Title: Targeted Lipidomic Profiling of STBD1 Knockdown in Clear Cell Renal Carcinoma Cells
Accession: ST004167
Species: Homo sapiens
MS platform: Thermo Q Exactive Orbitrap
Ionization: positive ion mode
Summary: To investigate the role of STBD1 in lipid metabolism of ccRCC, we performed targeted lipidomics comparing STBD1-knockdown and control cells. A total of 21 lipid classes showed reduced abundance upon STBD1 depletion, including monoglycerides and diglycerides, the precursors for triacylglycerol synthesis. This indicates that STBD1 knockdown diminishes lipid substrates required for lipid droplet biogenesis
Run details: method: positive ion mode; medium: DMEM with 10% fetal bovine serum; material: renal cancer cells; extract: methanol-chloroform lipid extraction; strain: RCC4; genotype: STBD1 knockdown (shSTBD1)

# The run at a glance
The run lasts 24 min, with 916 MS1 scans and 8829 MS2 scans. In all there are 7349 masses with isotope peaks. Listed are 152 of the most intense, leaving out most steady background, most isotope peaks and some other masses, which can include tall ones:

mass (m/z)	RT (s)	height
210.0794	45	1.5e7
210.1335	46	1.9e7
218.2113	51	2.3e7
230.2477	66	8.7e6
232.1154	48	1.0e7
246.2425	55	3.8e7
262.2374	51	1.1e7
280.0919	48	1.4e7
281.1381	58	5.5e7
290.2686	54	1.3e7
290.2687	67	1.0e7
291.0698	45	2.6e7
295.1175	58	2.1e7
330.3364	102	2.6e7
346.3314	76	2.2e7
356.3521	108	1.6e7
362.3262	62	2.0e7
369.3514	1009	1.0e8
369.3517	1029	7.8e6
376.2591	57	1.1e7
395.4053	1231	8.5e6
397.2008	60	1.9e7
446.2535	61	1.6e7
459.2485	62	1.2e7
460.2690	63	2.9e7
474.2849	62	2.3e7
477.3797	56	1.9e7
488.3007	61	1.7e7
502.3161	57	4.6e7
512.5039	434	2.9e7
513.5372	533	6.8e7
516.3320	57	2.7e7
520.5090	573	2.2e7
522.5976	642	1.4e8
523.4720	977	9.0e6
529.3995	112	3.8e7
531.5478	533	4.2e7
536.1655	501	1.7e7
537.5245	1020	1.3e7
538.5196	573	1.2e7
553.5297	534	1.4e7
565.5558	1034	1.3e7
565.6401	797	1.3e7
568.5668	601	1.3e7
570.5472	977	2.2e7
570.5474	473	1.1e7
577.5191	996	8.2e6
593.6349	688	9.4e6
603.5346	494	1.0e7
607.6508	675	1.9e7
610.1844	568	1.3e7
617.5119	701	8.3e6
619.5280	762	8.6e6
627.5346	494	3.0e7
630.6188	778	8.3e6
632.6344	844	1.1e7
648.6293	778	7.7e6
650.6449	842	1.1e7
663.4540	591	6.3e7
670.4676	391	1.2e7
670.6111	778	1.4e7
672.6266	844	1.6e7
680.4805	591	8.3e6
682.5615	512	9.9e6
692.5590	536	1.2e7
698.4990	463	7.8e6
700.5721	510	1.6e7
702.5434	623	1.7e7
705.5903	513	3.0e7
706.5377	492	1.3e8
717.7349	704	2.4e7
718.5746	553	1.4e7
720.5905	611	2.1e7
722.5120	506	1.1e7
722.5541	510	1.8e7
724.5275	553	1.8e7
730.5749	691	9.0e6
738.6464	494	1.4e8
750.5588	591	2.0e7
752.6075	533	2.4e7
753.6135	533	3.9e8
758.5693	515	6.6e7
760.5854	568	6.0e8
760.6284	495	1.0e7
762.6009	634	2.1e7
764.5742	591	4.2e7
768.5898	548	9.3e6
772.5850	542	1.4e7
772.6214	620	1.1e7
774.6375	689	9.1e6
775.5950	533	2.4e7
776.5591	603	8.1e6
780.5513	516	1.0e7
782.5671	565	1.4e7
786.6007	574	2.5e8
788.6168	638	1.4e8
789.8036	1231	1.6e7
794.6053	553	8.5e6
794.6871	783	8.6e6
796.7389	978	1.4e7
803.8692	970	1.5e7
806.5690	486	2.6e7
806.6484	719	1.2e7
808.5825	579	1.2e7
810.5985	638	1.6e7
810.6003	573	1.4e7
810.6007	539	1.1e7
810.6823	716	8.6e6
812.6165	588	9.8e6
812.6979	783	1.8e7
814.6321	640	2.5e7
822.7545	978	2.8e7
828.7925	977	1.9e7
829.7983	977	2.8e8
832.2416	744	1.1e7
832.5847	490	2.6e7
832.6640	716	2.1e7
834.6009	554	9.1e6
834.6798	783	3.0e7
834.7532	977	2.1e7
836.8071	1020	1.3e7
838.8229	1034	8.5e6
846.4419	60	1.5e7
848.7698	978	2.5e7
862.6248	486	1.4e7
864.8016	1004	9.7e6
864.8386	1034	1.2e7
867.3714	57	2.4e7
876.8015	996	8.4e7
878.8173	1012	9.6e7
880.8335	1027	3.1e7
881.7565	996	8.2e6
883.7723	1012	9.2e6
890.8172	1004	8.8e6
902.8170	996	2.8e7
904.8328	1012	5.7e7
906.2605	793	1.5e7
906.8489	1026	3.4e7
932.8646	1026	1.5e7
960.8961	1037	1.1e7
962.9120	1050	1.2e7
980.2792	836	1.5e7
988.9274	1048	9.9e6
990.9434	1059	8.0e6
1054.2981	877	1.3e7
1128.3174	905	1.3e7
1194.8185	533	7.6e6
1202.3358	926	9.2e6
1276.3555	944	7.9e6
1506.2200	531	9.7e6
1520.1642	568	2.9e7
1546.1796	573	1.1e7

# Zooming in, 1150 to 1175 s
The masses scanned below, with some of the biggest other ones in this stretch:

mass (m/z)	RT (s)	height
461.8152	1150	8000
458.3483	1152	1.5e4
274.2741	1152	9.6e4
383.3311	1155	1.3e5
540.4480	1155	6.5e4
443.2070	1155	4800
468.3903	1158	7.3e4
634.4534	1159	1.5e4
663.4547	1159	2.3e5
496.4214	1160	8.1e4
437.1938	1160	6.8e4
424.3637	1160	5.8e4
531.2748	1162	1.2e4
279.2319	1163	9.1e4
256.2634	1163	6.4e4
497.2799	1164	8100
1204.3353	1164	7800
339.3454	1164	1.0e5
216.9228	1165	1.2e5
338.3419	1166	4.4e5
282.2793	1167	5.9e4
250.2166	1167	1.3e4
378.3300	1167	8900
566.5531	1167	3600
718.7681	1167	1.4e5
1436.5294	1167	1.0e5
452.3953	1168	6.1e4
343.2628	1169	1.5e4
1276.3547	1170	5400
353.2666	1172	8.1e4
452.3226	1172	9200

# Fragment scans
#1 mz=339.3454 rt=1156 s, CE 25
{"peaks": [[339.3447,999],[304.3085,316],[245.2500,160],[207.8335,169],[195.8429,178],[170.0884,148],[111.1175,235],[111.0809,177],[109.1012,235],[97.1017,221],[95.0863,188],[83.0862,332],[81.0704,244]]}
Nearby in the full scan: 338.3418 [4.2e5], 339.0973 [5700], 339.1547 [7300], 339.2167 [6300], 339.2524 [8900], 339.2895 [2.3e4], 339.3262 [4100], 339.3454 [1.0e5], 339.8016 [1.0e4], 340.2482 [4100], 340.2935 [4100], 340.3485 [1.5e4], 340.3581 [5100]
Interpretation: Composition C22H44NO+; not identified further. (p = 0.98) Likely class: Fatty Acyls. The selected precursor is its M+1 isotope peak.

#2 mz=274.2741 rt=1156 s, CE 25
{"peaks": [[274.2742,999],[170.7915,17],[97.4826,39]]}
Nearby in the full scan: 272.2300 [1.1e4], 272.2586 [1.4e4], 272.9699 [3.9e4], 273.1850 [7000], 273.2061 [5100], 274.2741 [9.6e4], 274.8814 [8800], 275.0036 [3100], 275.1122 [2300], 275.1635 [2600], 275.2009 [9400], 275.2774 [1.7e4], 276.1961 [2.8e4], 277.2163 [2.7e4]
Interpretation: Best ion formula, uncertain: C16H36NO2+. This scan alone may not settle the call.

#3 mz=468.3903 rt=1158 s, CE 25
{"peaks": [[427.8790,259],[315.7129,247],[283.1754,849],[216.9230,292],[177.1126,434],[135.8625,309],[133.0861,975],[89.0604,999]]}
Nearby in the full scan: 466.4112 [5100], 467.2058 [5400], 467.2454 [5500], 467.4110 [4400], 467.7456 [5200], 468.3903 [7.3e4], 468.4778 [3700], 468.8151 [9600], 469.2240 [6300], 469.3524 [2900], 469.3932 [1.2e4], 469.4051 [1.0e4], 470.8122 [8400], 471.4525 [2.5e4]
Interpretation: Likely formula C24H50O7 ([M+NH4]+, ion C24H54NO7+). (p = 0.75).
Candidates for C24H50O7 [M+NH4]+, with the chance of each:
  Hexaethylene glycol monododecyl ether, CCCCCCCCCCCCOCCOCCOCCOCCOCCOCCO 0.14
  CCCCCCCCCCC(C)OCCOCCOCCOCCOCCOCCO (in silico) 0.10
  CC(C)CC(C)CC(CC(C)C)OCCOCCOCCOCCOCCOCCO 0.05
  none of these 0.71

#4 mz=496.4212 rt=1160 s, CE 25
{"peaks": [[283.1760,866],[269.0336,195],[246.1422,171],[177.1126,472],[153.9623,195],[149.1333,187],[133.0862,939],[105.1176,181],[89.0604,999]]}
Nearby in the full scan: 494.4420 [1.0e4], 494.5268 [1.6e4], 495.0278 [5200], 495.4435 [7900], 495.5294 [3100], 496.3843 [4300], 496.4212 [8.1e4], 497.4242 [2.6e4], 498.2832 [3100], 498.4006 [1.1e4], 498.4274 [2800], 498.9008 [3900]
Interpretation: Likely formula C26H54O7 ([M+NH4]+, ion C26H58NO7+). (p = 0.89).
Peak assignments:
  149.1333 C11H17+
  283.1760 C12H27O7+

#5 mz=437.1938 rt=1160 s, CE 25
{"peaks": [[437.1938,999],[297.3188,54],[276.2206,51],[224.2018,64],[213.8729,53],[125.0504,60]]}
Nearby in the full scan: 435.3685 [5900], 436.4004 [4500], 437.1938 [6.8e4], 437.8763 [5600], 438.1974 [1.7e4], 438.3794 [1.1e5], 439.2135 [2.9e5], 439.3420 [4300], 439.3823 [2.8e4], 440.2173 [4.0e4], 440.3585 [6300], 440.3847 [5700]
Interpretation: Best ion formula, uncertain: C24H30NaO6+. Another ion of the same compound would help confirm this.

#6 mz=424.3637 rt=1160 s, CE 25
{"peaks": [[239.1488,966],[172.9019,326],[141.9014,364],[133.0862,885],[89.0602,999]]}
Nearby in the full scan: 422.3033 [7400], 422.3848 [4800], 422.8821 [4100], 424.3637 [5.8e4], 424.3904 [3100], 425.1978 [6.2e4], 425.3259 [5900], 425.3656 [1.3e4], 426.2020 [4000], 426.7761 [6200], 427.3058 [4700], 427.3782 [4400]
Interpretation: [M+NH4]+ of C22H46O6; a weak lead is Laureth-5, CCCCCCCCCCCCOCCOCCOCCOCCOCCO or something close to it. (p = 0.67) Likely class: Organooxygen compounds.

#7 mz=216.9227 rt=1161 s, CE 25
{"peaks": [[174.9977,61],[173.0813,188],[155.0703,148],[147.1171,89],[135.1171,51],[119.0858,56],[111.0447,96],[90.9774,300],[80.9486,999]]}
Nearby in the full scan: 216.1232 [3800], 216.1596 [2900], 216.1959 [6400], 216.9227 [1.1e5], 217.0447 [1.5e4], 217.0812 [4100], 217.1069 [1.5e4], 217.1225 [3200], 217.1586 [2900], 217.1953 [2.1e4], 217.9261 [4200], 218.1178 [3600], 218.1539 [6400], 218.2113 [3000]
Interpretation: Reads as salt cluster ion (C2H2O4ClNa4+). (p = 0.97)

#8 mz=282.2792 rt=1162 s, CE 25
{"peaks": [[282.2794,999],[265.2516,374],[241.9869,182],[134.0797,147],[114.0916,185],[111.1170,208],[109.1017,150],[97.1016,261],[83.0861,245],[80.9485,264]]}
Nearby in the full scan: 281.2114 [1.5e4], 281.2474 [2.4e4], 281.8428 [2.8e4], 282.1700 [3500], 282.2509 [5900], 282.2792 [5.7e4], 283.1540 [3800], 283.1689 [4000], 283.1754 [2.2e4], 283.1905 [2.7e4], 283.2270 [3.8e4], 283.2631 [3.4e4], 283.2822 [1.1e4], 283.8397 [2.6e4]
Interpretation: Composition C18H36NO+; not identified further. (p = 0.99).
Peak assignments:
  83.0861 C6H11+
  97.1016 C7H13+
  109.1017 C8H13+
  111.1170 C8H15+
  114.0916 C6H12NO+
  282.2794 C18H36NO+ (precursor)

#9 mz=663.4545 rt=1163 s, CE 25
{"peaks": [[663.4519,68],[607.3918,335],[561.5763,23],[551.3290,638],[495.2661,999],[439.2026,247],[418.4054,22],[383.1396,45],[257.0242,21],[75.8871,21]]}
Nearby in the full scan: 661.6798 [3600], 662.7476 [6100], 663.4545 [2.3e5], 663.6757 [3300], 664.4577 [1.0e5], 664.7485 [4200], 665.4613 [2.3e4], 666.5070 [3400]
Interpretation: Likely Tris(2,4-di-tert-butylphenyl)phosphate, CC(C)(C)c1ccc(OP(=O)(Oc2ccc(C(C)(C)C)cc2C(C)(C)C)Oc2ccc(C(C)(C)C)cc2C(C)(C)C)c(C(C)(C)C)c1 (C42H63O4P, [M+H]+).

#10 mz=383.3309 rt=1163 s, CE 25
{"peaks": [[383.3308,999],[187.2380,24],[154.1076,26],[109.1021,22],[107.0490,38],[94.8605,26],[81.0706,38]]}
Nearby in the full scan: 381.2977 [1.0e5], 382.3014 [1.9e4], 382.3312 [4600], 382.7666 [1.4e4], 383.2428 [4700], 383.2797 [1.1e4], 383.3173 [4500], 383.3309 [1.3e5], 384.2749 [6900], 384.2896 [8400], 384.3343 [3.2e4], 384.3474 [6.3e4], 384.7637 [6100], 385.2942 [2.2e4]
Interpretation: Best ion formula, uncertain: C27H43O+. (p = 0.79).
Candidates for C27H42O [M+H]+, with the chance of each:
  1-[4-[(E)-oct-2-enoxy]phenyl]-4-pentylbicyclo[2.2.2]octane, CCCCCC=CCOc1ccc(C23CCC(CCCCC)(CC2)CC3)cc1 0.09
  1-heptyl-4-[4-[(E)-hex-2-enoxy]phenyl]bicyclo[2.2.2]octane, CCCC=CCOc1ccc(C23CCC(CCCCCCC)(CC2)CC3)cc1 0.03
  CCCCCC1CCC(C(CC2CC=CCC2)c2ccc(OCC)cc2)CC1 0.03
  none of these 0.85
Peak assignments:
  81.0706 C6H9+
  107.0490 C7H7O+
  109.1021 C8H13+
  383.3308 C27H43O+ (precursor)

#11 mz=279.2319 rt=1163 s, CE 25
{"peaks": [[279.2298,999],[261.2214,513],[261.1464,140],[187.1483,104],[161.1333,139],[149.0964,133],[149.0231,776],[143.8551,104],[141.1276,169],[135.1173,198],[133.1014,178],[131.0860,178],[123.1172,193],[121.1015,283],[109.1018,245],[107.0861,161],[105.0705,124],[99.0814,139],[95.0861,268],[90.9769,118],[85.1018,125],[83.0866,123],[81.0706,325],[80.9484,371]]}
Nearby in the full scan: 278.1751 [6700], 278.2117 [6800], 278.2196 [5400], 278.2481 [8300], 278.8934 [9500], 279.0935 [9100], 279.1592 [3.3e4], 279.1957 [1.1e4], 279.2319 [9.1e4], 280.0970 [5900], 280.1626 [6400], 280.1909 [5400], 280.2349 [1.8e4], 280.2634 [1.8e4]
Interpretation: Mass differences fit H2O to 261.2214. Small ions: 161.1333 C12H17+, 149.0964 C10H13O+, 141.1276 C9H17O+, 135.1173 C10H15+, 133.1014 C10H13+, 123.1172 C9H15+, 121.1015 C9H13+, 109.1018 C8H13+, 107.0861 C8H11+, 105.0705 C8H9+, 99.0814 C6H11O+, 95.0861 C7H11+, 85.1018 C6H13+, 81.0706 C6H9+.

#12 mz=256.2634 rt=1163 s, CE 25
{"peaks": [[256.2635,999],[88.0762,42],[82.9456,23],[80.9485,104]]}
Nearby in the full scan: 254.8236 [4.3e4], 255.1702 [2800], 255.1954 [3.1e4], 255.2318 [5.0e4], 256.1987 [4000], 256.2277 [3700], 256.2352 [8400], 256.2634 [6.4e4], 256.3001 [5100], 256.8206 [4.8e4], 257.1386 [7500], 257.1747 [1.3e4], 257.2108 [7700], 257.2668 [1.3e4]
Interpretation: Best ion formula, uncertain: C16H34NO+. Another ion of the same compound would help confirm this.

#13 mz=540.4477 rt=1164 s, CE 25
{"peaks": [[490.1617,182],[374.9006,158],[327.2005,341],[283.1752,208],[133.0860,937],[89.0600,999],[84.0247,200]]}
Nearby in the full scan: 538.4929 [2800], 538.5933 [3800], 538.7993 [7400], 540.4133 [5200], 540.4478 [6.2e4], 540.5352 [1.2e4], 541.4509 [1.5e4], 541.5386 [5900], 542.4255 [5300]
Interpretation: [M+NH4]+ of C28H58O8; a weak lead is CCCCCCCCCCCCCCOCCOCCOCCOCCOCCOCCOCCO or something close to it. (p = 0.57) Likely class: Organooxygen compounds.

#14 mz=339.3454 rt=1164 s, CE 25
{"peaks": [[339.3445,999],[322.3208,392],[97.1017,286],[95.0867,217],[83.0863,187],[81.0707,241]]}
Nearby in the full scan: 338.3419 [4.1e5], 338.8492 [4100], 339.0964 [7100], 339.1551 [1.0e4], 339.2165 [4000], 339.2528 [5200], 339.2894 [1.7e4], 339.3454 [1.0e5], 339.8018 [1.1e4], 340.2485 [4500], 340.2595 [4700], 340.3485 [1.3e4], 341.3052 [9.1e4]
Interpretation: Composition C22H44NO+; not identified further. (p = 0.98) Likely class: Fatty Acyls. The selected precursor is its M+1 isotope peak.

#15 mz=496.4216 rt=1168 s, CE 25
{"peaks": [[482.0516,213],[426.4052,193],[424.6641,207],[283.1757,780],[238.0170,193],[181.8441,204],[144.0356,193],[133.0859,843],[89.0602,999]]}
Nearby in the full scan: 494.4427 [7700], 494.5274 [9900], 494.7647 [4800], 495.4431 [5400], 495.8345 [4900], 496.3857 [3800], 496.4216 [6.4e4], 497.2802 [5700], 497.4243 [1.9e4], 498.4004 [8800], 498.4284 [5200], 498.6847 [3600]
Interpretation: Likely formula C26H54O7 ([M+NH4]+, ion C26H58NO7+). (p = 0.87).
Peak assignments:
  283.1757 C12H27O7+

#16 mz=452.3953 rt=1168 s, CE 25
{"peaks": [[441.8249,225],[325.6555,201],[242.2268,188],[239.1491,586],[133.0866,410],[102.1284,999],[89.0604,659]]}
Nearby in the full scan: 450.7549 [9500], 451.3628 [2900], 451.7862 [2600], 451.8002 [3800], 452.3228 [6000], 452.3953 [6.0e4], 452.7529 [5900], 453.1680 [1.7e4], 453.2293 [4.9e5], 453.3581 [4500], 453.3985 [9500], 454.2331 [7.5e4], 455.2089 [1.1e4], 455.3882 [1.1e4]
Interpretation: Best ion formula, uncertain: C24H54NO6+. (p = 0.85)

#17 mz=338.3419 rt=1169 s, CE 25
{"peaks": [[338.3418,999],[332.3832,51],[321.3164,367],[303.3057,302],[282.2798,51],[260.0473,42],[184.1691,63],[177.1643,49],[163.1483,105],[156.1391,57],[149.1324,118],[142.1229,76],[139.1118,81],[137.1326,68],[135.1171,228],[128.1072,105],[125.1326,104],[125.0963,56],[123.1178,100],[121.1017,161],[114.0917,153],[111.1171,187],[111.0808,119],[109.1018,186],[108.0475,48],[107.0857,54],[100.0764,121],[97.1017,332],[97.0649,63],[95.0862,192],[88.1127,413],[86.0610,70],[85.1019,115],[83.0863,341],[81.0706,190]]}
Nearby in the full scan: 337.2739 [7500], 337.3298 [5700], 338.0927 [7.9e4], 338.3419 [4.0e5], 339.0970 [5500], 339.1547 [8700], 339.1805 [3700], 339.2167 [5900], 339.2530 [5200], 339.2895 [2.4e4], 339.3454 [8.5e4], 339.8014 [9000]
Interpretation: Likely formula C22H43NO ([M+H]+, ion C22H44NO+). (p = 0.95). Likely class: Fatty Acyls.
Peak assignments:
  81.0706 C6H9+
  83.0863 C6H11+
  85.1019 C6H13+
  86.0610 C4H8NO+
  88.1127 C5H14N+
  95.0862 C7H11+
  97.0649 C6H9O+
  97.1017 C7H13+
  100.0764 C5H10NO+
  107.0857 C8H11+
  109.1018 C8H13+
  111.0808 C7H11O+
  111.1171 C8H15+
  114.0917 C6H12NO+
  121.1017 C9H13+
  123.1178 C9H15+
  125.0963 C8H13O+
  125.1326 C9H17+
  128.1072 C7H14NO+
  135.1171 C10H15+
  137.1326 C10H17+
  139.1118 C9H15O+
  142.1229 C8H16NO+
  149.1324 C11H17+
  156.1391 C9H18NO+
  163.1483 C12H19+
  177.1643 C13H21+
  282.2798 C18H36NO+ (C4H8 lost)
  303.3057 C22H39+ (H2O + NH3 lost)
  321.3164 C22H41O+ (NH3 lost)
  338.3418 C22H44NO+ (precursor)

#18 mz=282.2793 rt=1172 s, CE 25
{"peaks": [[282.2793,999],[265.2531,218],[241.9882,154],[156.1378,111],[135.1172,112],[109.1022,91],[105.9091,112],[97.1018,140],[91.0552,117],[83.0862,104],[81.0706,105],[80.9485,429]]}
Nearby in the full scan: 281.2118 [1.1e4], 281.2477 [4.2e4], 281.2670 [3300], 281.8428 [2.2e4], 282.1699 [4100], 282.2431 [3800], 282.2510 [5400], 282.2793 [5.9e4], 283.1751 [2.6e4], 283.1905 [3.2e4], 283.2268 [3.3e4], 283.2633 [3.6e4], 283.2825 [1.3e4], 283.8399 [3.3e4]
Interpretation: Best ion formula, uncertain: C18H36NO+. (p = 0.73).
Peak assignments:
  81.0706 C6H9+
  83.0862 C6H11+
  91.0552 C7H7+
  97.1018 C7H13+
  109.1022 C8H13+
  135.1172 C10H15+
  265.2531 C18H33O+ (NH3 lost)
  282.2793 C18H36NO+ (precursor)

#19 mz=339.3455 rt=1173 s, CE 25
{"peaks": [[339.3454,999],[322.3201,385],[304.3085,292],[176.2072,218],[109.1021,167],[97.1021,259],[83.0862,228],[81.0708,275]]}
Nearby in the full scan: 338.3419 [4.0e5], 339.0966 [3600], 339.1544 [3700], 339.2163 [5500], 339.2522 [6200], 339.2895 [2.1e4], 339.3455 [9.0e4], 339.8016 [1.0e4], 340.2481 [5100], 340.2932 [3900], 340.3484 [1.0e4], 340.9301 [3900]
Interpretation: Composition C22H44NO+; not identified further. (p = 0.98) Likely class: Fatty Acyls. The selected precursor is its M+1 isotope peak.

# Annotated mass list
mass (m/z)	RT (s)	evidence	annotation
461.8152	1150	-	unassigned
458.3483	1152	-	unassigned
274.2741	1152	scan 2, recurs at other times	tentatively C16H36NO2+ (perhaps background, or a peak's tail)
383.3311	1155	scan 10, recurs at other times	tentatively C27H43O+ (perhaps background, or a peak's tail)
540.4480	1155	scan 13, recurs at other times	tentatively CCCCCCCCCCCCCCOCCOCCOCCOCCOCCOCCOCCO or an isomer, C28H58O8 [M+NH4]+, usually a lab contaminant (perhaps background, or a peak's tail)
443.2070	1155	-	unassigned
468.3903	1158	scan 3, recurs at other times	probably C24H50O7 [M+NH4]+ (perhaps background, or a peak's tail)
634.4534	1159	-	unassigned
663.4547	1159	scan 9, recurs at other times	likely Tris(2,4-di-tert-butylphenyl)phosphate, C42H63O4P [M+H]+, usually a lab contaminant (perhaps background, or a peak's tail)
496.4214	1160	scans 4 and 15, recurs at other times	probably C26H54O7 [M+NH4]+ (perhaps background, or a peak's tail)
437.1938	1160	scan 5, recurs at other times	tentatively C24H30NaO6+ (perhaps background, or a peak's tail)
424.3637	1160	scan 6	tentatively Laureth-5 or an isomer, C22H46O6 [M+NH4]+, usually a lab contaminant
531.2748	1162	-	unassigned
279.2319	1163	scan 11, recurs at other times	unassigned (perhaps background, or a peak's tail)
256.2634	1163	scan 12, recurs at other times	tentatively C16H34NO+ (perhaps background, or a peak's tail)
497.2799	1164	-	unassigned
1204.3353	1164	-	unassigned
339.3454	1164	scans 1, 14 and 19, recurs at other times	perhaps an isotope peak of C22H44NO+ (perhaps background, or a peak's tail)
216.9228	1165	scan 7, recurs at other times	probably a salt cluster ion (perhaps background, or a peak's tail)
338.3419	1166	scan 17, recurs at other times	probably C22H43NO [M+H]+ (perhaps background, or a peak's tail)
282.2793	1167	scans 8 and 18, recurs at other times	C18H36NO+ (perhaps background, or a peak's tail)
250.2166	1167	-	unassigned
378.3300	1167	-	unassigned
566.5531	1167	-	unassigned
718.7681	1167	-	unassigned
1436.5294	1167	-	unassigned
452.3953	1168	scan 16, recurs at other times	tentatively C24H54NO6+ (perhaps background, or a peak's tail)
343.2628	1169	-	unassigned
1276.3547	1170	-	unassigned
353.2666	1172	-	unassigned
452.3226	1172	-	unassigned